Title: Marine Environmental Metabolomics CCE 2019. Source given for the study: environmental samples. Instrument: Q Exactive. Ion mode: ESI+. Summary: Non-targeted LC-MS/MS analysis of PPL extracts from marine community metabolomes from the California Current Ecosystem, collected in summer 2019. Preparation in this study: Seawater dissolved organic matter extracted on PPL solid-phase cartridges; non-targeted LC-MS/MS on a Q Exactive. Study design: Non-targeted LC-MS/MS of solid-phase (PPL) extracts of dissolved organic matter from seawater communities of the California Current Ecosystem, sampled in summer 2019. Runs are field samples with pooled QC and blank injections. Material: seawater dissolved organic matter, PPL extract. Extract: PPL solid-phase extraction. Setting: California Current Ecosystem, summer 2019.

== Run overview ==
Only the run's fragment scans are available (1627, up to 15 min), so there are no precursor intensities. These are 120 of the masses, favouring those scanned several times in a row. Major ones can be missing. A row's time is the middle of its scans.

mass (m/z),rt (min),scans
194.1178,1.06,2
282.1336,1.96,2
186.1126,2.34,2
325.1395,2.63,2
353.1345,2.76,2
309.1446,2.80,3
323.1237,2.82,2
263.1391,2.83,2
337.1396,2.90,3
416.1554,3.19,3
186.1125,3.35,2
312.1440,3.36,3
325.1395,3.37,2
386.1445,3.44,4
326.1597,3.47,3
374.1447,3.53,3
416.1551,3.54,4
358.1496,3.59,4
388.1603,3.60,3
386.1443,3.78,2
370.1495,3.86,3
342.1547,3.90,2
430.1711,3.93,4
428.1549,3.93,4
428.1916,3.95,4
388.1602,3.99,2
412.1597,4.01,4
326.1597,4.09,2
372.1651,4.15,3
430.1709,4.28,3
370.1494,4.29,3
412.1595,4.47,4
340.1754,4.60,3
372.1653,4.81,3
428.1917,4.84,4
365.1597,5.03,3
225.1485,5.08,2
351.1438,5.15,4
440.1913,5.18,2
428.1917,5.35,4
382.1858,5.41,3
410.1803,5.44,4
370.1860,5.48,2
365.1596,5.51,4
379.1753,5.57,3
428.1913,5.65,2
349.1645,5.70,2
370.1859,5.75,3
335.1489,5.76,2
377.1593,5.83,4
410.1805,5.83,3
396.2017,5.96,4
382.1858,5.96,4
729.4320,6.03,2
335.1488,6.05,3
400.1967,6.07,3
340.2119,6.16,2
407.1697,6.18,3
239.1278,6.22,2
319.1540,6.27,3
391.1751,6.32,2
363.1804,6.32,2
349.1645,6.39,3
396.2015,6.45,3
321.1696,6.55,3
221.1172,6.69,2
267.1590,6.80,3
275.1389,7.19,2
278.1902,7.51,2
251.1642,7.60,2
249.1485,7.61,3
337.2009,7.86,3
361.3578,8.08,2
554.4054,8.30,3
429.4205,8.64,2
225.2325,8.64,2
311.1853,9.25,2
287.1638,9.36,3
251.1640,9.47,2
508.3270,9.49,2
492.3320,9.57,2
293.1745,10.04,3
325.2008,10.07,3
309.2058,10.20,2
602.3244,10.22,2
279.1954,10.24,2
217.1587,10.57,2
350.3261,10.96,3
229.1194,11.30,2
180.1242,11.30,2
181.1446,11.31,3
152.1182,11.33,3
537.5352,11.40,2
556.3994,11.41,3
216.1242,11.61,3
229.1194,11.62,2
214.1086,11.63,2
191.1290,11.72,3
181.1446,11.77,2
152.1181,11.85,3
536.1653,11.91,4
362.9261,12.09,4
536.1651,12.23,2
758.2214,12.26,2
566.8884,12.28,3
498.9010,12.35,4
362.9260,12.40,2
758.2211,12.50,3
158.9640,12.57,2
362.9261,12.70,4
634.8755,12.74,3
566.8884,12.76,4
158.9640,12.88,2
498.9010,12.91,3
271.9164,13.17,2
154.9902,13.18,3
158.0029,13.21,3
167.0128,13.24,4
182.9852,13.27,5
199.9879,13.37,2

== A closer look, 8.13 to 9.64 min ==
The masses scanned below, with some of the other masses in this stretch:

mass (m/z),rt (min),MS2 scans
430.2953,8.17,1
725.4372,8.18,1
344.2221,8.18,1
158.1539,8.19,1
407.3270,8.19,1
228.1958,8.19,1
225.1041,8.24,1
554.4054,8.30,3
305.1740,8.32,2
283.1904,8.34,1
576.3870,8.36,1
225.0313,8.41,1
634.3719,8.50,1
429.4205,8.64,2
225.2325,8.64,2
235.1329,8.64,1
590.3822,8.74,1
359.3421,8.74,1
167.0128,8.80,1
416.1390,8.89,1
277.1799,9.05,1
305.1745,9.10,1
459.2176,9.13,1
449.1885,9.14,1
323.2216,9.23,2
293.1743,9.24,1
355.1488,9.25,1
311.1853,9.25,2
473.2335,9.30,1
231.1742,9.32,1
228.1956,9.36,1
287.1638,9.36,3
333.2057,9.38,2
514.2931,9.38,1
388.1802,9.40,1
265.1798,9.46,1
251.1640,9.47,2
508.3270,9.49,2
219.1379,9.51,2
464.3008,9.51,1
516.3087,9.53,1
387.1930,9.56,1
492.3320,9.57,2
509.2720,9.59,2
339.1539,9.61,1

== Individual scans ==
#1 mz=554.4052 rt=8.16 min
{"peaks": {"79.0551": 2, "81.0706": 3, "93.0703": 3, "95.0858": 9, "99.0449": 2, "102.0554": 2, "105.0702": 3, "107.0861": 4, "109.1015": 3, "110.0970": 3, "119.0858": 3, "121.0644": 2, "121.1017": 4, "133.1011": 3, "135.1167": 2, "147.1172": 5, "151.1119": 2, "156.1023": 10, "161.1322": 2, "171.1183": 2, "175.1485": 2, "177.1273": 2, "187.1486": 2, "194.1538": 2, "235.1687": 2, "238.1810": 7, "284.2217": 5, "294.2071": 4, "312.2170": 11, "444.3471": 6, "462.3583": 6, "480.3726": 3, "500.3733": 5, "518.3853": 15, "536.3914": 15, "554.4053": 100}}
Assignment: C31H56NO7+; most likely C31H55NO7 as [M+H]+. No structure assigned.
Peak assignments:
- 554.4053 = C31H56NO7+ precursor
- 518.3853 = C31H52NO5+ (loss of 2 H2O)
- 462.3583 = C28H48NO4+ (loss of C3H8O3)
- 444.3471 = C28H46NO3+
- 312.2170 = C17H30NO4+
- 294.2071 = C17H28NO3+
- 238.1810 = C14H24NO2+
- 194.1538 = C12H20NO+
- 187.1486 = C14H19+
- 177.1273 = C12H17O+
- 175.1485 = C13H19+
- 171.1183 = C13H15+
- 161.1322 = C12H17+
- 156.1023 = C8H14NO2+
- 151.1119 = C10H15O+
- 147.1172 = C11H15+
- 135.1167 = C10H15+
- 133.1011 = C10H13+
- 121.1017 = C9H13+
- 121.0644 = C8H9O+
- 119.0858 = C9H11+
- 110.0970 = C7H12N+
- 109.1015 = C8H13+
- 107.0861 = C8H11+
- 105.0702 = C8H9+
- 102.0554 = C4H8NO2+
- 99.0449 = C5H7O2+
- 95.0858 = C7H11+
- 93.0703 = C7H9+
- 81.0706 = C6H9+
- 79.0551 = C6H7+

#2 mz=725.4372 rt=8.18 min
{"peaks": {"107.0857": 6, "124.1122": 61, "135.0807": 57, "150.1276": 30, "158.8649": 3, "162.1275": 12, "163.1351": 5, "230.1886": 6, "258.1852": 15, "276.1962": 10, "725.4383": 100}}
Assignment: By mass alone: 135.0807 C9H11O+, 124.1122 C8H14N+, 107.0857 C8H11+.

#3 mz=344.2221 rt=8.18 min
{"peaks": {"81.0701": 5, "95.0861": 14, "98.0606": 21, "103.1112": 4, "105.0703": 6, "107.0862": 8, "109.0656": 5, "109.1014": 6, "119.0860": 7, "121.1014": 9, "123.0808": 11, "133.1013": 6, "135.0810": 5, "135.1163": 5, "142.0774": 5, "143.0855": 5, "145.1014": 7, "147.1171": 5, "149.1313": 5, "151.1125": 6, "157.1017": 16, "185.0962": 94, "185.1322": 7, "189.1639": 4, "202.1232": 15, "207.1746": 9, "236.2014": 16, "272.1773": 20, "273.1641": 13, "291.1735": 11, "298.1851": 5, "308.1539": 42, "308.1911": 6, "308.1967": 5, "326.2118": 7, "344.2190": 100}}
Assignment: By mass alone: 157.1017 C12H13+, 151.1125 C10H15O+, 147.1171 C11H15+, 145.1014 C11H13+, 143.0855 C11H11+, 135.0810 C9H11O+, 133.1013 C10H13+, 123.0808 C8H11O+, 121.1014 C9H13+, 119.0860 C9H11+, 109.1014 C8H13+, 109.0656 C7H9O+, 107.0862 C8H11+, 105.0703 C8H9+, 98.0606 C5H8NO+, 95.0861 C7H11+, 81.0701 C6H9+.

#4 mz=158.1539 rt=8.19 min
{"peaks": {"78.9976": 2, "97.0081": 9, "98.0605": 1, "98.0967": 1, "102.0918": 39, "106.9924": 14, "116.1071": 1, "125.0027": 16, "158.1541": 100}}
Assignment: C9H20NO+; most likely C9H19NO as [M+H]+. No structure assigned.
Peak assignments:
- 158.1541 = C9H20NO+ precursor
- 102.0918 = C5H12NO+ (loss of C4H8)

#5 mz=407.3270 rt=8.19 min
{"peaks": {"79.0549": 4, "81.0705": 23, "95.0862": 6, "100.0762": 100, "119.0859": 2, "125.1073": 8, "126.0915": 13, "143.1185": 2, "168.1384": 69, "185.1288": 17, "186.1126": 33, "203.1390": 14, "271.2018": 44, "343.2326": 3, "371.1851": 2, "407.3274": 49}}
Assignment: C24H43N2O3+; most likely C24H42N2O3 as [M+H]+. No structure assigned.
Peak assignments:
- 407.3274 = C24H43N2O3+ precursor
- 271.2018 = C14H27N2O3+
- 203.1390 = C9H19N2O3+
- 186.1126 = C9H16NO3+
- 185.1288 = C9H17N2O2+
- 168.1384 = C10H18NO+
- 126.0915 = C7H12NO+
- 125.1073 = C7H13N2+
- 100.0762 = C5H10NO+
- 95.0862 = C7H11+
- 81.0705 = C6H9+

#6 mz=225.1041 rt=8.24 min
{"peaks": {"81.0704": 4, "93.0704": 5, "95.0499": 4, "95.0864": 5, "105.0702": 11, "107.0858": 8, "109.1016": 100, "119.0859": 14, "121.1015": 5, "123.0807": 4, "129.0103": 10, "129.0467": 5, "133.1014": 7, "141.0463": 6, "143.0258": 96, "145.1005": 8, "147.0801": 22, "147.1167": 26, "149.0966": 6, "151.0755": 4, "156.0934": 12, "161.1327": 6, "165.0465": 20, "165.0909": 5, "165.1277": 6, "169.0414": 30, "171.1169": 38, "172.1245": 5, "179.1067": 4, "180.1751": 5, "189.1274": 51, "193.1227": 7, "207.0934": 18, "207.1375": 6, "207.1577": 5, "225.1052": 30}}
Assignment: C13H18ClO+; most likely C13H17ClO as [M+H]+. No structure assigned.
Peak assignments:
- 225.1052 = C13H18ClO+ precursor
- 207.0934 = C13H16Cl+ (loss of H2O)
- 189.1274 = C13H17O+ (loss of HCl)
- 171.1169 = C13H15+
- 169.0414 = C9H10ClO+ (loss of C4H8)
- 165.1277 = C11H17O+ (loss of C2HCl)
- 165.0465 = C10H10Cl+ (loss of C3H8O)
- 161.1327 = C12H17+ (loss of CHClO)
- 149.0966 = C10H13O+ (loss of C3H5Cl)
- 147.1167 = C11H15+ (loss of C2H3ClO)
- 147.0801 = C10H11O+ (loss of C3H7Cl)
- 143.0258 = C7H8ClO+ (loss of C6H10)
- 141.0463 = C8H10Cl+ (loss of C5H8O)
- 133.1014 = C10H13+ (loss of C3H5ClO)
- 129.0467 = C7H10Cl+ (loss of C6H8O)
- 129.0103 = C6H6ClO+ (loss of C7H12)
- 121.1015 = C9H13+
- 119.0859 = C9H11+
- 109.1016 = C8H13+
- 107.0858 = C8H11+
- 105.0702 = C8H9+
- 95.0864 = C7H11+
- 93.0704 = C7H9+

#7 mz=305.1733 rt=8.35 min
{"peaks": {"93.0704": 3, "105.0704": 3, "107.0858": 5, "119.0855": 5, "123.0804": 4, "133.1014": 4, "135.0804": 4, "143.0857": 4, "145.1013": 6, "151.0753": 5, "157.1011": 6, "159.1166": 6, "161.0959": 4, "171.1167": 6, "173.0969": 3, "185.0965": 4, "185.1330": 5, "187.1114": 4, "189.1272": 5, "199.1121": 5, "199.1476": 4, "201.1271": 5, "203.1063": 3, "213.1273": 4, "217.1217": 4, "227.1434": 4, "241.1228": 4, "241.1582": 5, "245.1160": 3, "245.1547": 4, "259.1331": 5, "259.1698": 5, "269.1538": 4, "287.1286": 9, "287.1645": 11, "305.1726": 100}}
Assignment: Neutral losses: H2O to 287.1645, CH2O2 to 259.1698, C2H6O to 259.1331, C6H10O4 to 159.1166. By mass alone: 157.1011 C12H13+, 145.1013 C11H13+, 143.0857 C11H11+, 133.1014 C10H13+, 119.0855 C9H11+, 107.0858 C8H11+, 105.0704 C8H9+, 93.0704 C7H9+.

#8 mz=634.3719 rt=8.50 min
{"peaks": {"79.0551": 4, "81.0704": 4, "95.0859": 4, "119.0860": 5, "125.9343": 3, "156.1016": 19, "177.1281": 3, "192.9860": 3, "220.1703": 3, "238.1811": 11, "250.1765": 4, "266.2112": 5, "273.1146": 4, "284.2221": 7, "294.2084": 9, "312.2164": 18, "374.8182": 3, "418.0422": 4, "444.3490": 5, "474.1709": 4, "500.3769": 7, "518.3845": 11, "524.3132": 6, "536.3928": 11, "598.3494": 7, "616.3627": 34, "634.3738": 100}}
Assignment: Neutral losses: H2O to 616.3627. By mass alone: 119.0860 C9H11+, 95.0859 C7H11+, 81.0704 C6H9+, 79.0551 C6H7+.

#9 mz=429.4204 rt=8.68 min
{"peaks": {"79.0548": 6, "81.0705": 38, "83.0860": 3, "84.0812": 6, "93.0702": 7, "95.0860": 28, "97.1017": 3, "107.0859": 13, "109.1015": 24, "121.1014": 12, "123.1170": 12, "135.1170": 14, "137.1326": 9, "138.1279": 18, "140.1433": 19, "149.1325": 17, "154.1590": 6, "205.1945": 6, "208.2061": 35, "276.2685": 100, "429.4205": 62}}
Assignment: [M+H]+ of C29H52N2; a weak lead is CC(C)=CCNCCCCN(CC=C(C)C)CC1C(C)=CCC2C(C)(C)CCCC12C or something close to it.
Peak assignments:
- 429.4205 = C29H53N2+ precursor
- 276.2685 = C19H34N+
- 208.2061 = C14H26N+
- 154.1590 = C10H20N+
- 149.1325 = C11H17+
- 140.1433 = C9H18N+
- 138.1279 = C9H16N+
- 137.1326 = C10H17+
- 135.1170 = C10H15+
- 123.1170 = C9H15+
- 121.1014 = C9H13+
- 109.1015 = C8H13+
- 107.0859 = C8H11+
- 95.0860 = C7H11+
- 93.0702 = C7H9+
- 84.0812 = C5H10N+
- 81.0705 = C6H9+
- 79.0548 = C6H7+
Candidates for C29H52N2 [M+H]+, with the chance of each:
- CC(C)=CCNCCCCN(CC=C(C)C)CC1C(C)=CCC2C(C)(C)CCCC12C (19%)
- CC(C)=CCCC(C)=CCCC(C)=CCNCCCCNCC=C(C)CCC=C(C)C (in silico) (10%)
- none of these (71%)

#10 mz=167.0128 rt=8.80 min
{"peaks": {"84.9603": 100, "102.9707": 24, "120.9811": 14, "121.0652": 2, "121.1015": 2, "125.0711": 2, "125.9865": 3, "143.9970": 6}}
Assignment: Likely inorganic or metal-containing ion.

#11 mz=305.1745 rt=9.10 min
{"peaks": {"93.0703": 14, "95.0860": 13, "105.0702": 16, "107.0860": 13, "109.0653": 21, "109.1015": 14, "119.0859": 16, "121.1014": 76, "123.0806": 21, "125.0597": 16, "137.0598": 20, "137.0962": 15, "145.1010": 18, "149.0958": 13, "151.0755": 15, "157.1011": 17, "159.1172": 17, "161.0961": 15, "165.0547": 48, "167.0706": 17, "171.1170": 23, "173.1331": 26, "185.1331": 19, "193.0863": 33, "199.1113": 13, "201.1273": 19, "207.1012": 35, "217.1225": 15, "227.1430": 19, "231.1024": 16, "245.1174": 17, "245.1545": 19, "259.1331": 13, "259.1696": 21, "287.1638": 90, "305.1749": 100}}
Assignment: The ion is C18H25O4+.
Peak assignments:
- 305.1749 = C18H25O4+ precursor
- 259.1696 = C17H23O2+ (loss of CH2O2)
- 259.1331 = C16H19O3+ (loss of C2H6O)
- 245.1545 = C16H21O2+ (loss of C2H4O2)
- 245.1174 = C15H17O3+ (loss of C3H8O)
- 231.1024 = C14H15O3+ (loss of C4H10O)
- 227.1430 = C16H19O+ (loss of C2H6O3)
- 217.1225 = C14H17O2+ (loss of C4H8O2)
- 201.1273 = C14H17O+
- 193.0863 = C11H13O3+
- 185.1331 = C14H17+
- 173.1331 = C13H17+
- 171.1170 = C13H15+
- 167.0706 = C9H11O3+
- 165.0547 = C9H9O3+
- 161.0961 = C11H13O+
- 159.1172 = C12H15+
- 157.1011 = C12H13+
- 151.0755 = C9H11O2+
- 149.0958 = C10H13O+
- 145.1010 = C11H13+
- 137.0962 = C9H13O+
- 137.0598 = C8H9O2+
- 125.0597 = C7H9O2+
- 123.0806 = C8H11O+
- 121.1014 = C9H13+
- 119.0859 = C9H11+
- 109.1015 = C8H13+
- 109.0653 = C7H9O+
- 107.0860 = C8H11+
- 105.0702 = C8H9+
- 95.0860 = C7H11+
- 93.0703 = C7H9+

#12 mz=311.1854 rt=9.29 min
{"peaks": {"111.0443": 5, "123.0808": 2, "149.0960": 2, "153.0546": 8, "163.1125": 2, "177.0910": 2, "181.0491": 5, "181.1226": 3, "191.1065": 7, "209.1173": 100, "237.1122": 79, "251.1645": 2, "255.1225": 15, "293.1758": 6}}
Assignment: C17H27O5+; most likely C17H26O5 as [M+H]+. No structure assigned.
Peak assignments:
- 293.1758 = C17H25O4+ (loss of H2O)
- 237.1122 = C13H17O4+ (loss of C4H10O)
- 209.1173 = C12H17O3+
- 191.1065 = C12H15O2+
- 153.0546 = C8H9O3+
- 111.0443 = C6H7O2+

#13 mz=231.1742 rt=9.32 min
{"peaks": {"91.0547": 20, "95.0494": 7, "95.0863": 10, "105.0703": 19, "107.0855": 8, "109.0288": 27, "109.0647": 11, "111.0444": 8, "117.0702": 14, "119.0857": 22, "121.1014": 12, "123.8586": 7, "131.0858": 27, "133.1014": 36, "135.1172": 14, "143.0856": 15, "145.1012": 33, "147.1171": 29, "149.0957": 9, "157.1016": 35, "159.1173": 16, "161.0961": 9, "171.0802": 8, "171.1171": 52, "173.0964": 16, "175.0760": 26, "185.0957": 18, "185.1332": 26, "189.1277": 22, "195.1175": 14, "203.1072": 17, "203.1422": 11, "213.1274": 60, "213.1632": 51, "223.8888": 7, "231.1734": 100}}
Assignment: Neutral losses: H2O to 213.1632, C3H6 to 189.1277, C2H6O to 185.1332. By mass alone: 171.1171 C13H15+, 159.1173 C12H15+, 157.1016 C12H13+, 147.1171 C11H15+, 145.1012 C11H13+, 143.0856 C11H11+, 135.1172 C10H15+, 133.1014 C10H13+, 131.0858 C10H11+, 121.1014 C9H13+, 119.0857 C9H11+, 117.0702 C9H9+, 107.0855 C8H11+, 105.0703 C8H9+, 95.0863 C7H11+, 95.0494 C6H7O+, 91.0547 C7H7+. Often a marker: 91.0547 (benzyl or tropylium); isomers are possible.

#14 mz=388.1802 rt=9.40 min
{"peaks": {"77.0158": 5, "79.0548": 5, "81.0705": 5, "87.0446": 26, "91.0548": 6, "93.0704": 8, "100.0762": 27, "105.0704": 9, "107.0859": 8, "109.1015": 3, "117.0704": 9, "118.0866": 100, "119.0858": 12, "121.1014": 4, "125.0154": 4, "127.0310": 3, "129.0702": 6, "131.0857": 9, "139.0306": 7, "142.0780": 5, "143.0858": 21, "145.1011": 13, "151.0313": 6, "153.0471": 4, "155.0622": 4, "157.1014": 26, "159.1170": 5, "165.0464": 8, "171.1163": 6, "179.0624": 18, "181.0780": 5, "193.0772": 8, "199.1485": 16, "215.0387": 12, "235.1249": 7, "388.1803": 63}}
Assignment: By mass alone: 159.1170 C12H15+, 157.1014 C12H13+, 145.1011 C11H13+, 143.0858 C11H11+, 131.0857 C10H11+, 129.0702 C10H9+, 119.0858 C9H11+, 118.0866 C5H12NO2+, 117.0704 C9H9+, 107.0859 C8H11+, 105.0704 C8H9+, 100.0762 C5H10NO+, 93.0704 C7H9+, 91.0548 C7H7+, 87.0446 C4H7O2+, 79.0548 C6H7+.

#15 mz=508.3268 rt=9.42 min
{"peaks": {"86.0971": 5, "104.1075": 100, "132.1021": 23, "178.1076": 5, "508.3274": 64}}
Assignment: Likely CCC=CCC=CCC=CCC=CCC=CCC(=O)OCC(O)COC(OCC[N+](C)(C)C)C(=O)[O-] or a close isomer (C28H45NO7, [M+H]+).
Peak assignments:
- 508.3274 = C28H46NO7+ precursor
- 178.1076 = C7H16NO4+
- 132.1021 = C6H14NO2+
- 104.1075 = C5H14NO+
- 86.0971 = C5H12N+

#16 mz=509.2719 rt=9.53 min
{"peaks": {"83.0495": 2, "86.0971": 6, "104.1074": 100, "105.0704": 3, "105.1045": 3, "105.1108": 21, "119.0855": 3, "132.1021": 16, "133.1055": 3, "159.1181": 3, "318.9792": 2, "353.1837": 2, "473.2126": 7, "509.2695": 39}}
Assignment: Tentative composition C25H42NaO9+. Another ion of the same compound would help confirm this. Much of the strong signal is not assigned to this ion.

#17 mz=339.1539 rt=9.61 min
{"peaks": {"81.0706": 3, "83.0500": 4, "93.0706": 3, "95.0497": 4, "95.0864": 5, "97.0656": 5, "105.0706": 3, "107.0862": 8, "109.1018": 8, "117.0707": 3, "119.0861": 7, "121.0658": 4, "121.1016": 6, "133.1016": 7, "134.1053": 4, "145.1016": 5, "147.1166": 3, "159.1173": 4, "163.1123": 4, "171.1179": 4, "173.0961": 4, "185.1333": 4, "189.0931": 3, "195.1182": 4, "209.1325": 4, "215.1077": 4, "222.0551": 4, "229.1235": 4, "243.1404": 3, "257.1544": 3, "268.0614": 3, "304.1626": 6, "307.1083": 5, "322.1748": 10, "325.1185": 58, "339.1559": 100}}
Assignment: By mass alone: 171.1179 C13H15+, 163.1123 C11H15O+, 159.1173 C12H15+, 145.1016 C11H13+, 133.1016 C10H13+, 121.1016 C9H13+, 121.0658 C8H9O+, 119.0861 C9H11+, 117.0707 C9H9+, 109.1018 C8H13+, 107.0862 C8H11+, 105.0706 C8H9+, 97.0656 C6H9O+, 95.0864 C7H11+, 95.0497 C6H7O+, 93.0706 C7H9+, 83.0500 C5H7O+, 81.0706 C6H9+.

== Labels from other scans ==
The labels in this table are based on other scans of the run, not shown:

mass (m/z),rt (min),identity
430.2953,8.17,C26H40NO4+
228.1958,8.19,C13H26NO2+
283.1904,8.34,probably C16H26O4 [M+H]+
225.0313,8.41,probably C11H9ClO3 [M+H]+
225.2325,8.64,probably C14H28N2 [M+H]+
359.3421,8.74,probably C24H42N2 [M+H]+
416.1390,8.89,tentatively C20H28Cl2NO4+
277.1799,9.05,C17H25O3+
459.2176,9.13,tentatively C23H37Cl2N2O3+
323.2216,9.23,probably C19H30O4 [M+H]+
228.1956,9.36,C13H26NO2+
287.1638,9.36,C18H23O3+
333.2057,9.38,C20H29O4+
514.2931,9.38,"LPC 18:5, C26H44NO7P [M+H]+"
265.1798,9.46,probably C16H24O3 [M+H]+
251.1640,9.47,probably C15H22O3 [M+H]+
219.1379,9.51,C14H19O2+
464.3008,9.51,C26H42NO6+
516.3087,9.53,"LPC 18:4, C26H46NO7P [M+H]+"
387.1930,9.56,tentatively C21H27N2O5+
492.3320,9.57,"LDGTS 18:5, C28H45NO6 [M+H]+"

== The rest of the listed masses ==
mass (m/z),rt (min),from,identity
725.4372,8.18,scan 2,not assigned
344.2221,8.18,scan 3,not assigned
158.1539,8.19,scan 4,probably C9H19NO [M+H]+
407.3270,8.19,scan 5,probably C24H42N2O3 [M+H]+
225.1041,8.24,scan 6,probably C13H17ClO [M+H]+
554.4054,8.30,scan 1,probably C31H55NO7 [M+H]+
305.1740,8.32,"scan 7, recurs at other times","not assigned (perhaps background, or a peak's tail)"
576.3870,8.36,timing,probably [M+Na]+ of the molecule that gives 554.4054 (C31H55NO7)
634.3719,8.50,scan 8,not assigned
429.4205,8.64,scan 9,"tentatively CC(C)=CCNCCCCN(CC=C(C)C)CC1C(C)=CCC2C(C)(C)CCCC12C or an isomer, C29H52N2 [M+H]+"
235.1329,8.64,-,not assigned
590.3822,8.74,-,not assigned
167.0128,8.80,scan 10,probably an inorganic or metal-containing ion
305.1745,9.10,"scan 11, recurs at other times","C18H25O4+ (perhaps background, or a peak's tail)"
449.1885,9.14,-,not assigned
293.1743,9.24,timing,probably [M+H-H2O]+ of the molecule that gives 311.1853 (C17H26O5)
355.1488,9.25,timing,probably [M+2Na-H]+ of the molecule that gives 311.1853 (C17H26O5)
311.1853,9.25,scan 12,probably C17H26O5 [M+H]+
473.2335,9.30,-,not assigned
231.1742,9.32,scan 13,not assigned
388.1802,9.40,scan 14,not assigned
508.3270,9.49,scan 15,"likely CCC=CCC=CCC=CCC=CCC=CCC(=O)OCC(O)COC(OCC[N+](C)(C)C)C(=O)[O-] or an isomer, C28H45NO7 [M+H]+"
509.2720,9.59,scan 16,tentatively C25H42NaO9+ (the spectrum may be mixed)
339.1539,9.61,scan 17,not assigned

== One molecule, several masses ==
- At 8.30 min, 2 masses probably come from one molecule, C31H55NO7: 554.4054 [M+H]+ and 576.3870 [M+Na]+.
- At 9.25 min, 3 masses probably come from one molecule, C17H26O5: 311.1853 [M+H]+, 293.1743 [M+H-H2O]+ and 355.1488 [M+2Na-H]+.